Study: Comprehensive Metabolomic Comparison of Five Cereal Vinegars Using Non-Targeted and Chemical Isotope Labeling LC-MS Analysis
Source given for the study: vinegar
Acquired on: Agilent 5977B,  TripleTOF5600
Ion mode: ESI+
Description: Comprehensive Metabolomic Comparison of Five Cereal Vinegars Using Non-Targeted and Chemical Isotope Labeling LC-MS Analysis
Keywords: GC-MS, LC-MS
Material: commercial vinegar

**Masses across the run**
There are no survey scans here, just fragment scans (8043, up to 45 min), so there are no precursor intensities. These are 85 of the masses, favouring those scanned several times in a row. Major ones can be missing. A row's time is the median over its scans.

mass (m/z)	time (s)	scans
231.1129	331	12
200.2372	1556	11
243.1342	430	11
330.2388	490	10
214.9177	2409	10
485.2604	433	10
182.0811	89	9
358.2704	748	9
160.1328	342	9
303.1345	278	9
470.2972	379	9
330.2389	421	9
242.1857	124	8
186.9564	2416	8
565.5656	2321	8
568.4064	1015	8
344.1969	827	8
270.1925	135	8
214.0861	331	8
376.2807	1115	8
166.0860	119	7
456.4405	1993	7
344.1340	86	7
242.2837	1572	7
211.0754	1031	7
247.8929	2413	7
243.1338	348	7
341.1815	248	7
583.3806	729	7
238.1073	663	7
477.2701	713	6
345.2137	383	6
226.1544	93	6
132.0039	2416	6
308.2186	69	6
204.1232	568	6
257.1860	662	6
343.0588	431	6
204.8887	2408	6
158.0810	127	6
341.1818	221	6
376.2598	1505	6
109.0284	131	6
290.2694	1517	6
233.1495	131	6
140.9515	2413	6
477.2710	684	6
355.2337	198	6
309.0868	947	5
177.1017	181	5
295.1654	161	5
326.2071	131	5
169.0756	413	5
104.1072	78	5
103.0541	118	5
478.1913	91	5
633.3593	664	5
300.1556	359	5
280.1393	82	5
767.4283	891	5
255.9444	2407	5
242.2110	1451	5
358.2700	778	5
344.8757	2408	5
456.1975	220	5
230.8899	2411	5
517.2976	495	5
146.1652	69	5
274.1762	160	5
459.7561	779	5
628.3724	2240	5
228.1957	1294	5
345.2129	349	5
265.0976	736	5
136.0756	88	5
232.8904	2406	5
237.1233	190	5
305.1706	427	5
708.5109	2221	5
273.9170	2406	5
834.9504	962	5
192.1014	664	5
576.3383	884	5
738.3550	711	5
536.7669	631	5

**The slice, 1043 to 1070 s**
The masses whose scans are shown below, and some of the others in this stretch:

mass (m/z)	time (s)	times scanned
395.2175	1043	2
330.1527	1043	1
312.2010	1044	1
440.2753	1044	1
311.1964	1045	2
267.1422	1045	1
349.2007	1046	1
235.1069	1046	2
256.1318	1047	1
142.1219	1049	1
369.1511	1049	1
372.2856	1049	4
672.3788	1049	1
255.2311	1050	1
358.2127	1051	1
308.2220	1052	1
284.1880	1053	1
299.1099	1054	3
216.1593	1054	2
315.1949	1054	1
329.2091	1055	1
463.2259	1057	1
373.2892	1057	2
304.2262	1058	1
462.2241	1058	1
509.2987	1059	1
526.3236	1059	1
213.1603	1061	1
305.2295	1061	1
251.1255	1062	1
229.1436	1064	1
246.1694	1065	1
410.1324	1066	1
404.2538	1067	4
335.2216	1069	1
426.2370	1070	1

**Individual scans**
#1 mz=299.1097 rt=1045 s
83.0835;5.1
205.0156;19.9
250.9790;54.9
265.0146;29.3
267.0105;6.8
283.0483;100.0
Tentative composition C12H20NaO7+. Another ion of the same compound would help confirm this. Much of the strong signal is not assigned to this ion.

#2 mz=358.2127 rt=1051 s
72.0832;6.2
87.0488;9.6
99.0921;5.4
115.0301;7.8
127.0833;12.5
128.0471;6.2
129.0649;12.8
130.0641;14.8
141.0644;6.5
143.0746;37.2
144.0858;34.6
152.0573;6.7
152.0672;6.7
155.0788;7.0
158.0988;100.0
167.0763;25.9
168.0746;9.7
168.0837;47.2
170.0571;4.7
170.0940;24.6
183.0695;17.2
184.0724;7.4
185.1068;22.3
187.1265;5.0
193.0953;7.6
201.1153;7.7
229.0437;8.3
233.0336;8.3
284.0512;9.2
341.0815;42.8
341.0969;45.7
Tentative composition C20H28N3O3+. Much of the strong signal is not assigned to this ion.

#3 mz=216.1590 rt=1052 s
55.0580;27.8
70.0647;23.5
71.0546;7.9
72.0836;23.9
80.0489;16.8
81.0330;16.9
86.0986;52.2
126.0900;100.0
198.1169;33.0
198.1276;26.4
Ion C11H22NO3+, likely [M+H]+ of C11H21NO3; structure open.

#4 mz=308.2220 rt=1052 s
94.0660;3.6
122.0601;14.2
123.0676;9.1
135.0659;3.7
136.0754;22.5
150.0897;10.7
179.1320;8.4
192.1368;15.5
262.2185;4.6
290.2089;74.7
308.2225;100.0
Tentative composition C18H30NO3+. This spectrum alone may not be enough to confirm it.

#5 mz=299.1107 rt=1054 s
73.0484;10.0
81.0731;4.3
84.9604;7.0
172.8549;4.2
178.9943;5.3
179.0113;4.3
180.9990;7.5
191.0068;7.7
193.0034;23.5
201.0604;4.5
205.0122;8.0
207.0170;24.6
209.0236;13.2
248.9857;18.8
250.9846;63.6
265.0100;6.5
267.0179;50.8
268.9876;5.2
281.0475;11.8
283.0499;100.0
Tentative composition C12H20NaO7+. Another ion of the same compound would help confirm this. Much of the strong signal is not assigned to this ion.

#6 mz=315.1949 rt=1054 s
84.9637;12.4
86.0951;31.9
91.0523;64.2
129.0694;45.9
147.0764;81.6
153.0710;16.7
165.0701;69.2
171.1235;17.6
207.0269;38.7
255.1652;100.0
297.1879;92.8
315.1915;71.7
By mass alone: 171.1235 C7H15N4O+, 153.0710 C12H9+, 129.0694 C10H9+. Formula: undetermined. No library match.

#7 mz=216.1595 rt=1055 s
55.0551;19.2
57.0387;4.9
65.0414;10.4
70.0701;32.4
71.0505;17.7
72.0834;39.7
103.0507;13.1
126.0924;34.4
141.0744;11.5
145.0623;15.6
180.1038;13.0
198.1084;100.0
Fragments: 126.0924 C7H12NO+, 55.0551 C4H7+. Tentative composition C11H22NO3+. Much of the strong signal is not assigned to this ion.

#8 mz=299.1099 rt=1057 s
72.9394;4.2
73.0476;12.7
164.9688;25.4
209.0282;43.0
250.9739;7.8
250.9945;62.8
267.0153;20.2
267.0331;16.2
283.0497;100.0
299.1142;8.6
The ion is C12H20NaO7+. Another ion of the same compound would help confirm this. Much of the strong signal is not assigned to this ion.

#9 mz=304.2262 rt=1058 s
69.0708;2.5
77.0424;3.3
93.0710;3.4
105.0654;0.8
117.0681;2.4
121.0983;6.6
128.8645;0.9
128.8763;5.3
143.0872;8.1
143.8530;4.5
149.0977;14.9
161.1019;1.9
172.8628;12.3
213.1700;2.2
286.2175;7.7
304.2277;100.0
Neutral losses: H2O to 286.2175. Peaks explained: 286.2175 C19H28NO+, 93.0710 C7H9+, 69.0708 C5H9+. Tentative composition C19H30NO2+.

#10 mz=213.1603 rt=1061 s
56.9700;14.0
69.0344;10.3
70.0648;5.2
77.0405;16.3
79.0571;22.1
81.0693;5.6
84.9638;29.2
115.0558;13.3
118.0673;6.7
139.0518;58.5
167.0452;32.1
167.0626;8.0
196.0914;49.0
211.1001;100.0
By mass alone: 81.0693 C6H9+, 70.0648 C4H8N+, 69.0344 C4H5O+. Formula: undetermined. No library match.

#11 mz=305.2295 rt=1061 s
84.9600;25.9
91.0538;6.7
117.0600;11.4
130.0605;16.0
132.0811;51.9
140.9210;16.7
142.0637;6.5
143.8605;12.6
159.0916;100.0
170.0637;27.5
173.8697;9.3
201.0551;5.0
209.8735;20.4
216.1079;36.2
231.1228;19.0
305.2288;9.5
Tentative composition C19H30NO2+. What was isolated is the M+1 isotope of that ion.

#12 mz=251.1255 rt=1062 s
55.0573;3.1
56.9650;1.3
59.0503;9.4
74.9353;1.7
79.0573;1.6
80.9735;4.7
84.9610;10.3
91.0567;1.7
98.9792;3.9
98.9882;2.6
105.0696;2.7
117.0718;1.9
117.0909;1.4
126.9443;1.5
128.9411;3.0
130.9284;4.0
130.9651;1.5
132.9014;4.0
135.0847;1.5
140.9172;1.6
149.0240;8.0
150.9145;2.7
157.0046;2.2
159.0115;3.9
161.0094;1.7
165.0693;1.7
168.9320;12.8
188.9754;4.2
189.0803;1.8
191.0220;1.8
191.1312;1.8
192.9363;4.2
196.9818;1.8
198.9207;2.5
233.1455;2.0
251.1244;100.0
The ion is C12H20NaO4+. Another ion of the same compound would help confirm this.

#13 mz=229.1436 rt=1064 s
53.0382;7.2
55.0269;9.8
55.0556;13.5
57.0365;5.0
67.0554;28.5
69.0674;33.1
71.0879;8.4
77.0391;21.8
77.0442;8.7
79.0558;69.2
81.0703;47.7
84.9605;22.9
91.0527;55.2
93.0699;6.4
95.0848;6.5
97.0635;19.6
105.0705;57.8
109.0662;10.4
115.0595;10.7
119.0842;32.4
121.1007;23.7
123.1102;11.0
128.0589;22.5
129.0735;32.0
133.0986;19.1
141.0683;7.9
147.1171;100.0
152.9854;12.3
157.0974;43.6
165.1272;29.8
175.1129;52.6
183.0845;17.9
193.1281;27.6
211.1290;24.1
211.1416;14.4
Neutral losses: 3 H2O to 175.1129, CH2O2 + H2O to 165.1272. The ion is C12H21O4+. Another ion of the same compound would help confirm this.

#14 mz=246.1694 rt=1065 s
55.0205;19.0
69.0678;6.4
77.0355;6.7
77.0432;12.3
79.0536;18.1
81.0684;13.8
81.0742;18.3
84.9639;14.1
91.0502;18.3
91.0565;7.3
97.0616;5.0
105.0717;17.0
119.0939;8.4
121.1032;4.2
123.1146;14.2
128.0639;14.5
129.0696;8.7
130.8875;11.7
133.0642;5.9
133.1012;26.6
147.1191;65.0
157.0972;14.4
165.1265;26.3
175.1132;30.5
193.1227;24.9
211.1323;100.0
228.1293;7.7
Neutral losses: H2O + NH3 to 211.1323. The ion is C12H24NO4+. Another ion of the same compound would help confirm this.

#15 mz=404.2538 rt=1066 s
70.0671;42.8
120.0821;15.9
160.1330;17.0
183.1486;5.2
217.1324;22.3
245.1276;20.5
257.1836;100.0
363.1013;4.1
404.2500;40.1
Assigned product ions: 245.1276 C14H17N2O2+, 183.1486 C10H19N2O+, 160.1330 C8H18NO2+. Ion C22H34N3O4+, likely [M+H]+ of C22H33N3O4; structure open.

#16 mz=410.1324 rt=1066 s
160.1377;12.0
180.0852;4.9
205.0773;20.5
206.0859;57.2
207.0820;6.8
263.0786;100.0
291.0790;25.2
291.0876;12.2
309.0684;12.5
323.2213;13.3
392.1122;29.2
Formula candidates: C19H19F3N3O4+ 0.31. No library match.

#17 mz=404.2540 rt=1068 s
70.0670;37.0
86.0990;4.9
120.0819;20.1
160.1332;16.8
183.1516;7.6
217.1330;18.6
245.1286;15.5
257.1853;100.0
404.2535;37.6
Fragments: 257.1853 C13H25N2O3+, 217.1330 C13H17N2O+, 120.0819 C8H10N+. Ion C22H34N3O4+, likely [M+H]+ of C22H33N3O4; structure open. (p = 0.97) Class: Polypeptides.

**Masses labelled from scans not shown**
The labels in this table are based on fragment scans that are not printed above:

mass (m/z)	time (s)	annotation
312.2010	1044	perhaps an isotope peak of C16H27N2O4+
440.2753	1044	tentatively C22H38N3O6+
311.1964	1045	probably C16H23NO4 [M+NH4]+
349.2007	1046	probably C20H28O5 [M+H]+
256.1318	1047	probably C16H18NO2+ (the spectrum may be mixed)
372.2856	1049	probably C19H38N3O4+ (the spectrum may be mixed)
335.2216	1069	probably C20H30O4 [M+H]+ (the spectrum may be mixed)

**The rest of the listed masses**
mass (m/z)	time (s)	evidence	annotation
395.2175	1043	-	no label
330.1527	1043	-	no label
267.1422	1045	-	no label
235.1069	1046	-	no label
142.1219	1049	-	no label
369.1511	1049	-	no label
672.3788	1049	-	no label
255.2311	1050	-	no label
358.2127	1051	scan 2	tentatively C20H28N3O3+ (the spectrum may be mixed)
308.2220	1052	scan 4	tentatively C18H30NO3+
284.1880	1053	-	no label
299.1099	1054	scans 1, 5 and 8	tentatively C12H20NaO7+ (the spectrum may be mixed)
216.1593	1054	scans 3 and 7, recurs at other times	probably C11H21NO3 [M+H]+ (perhaps background, or a peak's tail)
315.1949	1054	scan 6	no label
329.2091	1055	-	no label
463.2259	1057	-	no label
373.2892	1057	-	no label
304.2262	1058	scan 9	tentatively C19H30NO2+
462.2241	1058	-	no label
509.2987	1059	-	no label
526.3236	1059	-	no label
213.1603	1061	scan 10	no label
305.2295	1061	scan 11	perhaps an isotope peak of C19H30NO2+
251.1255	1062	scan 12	probably C12H20NaO4+
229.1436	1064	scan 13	probably C12H21O4+
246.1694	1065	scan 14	probably C12H24NO4+
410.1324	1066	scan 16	no label
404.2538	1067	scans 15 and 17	probably C22H33N3O4 [M+H]+
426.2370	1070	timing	probably [M+Na]+ of the molecule that gives 404.2538 (C22H33N3O4)

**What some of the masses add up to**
- At 1067 s, 2 masses probably come from one molecule, C22H33N3O4: 404.2538 [M+H]+ and 426.2370 [M+Na]+.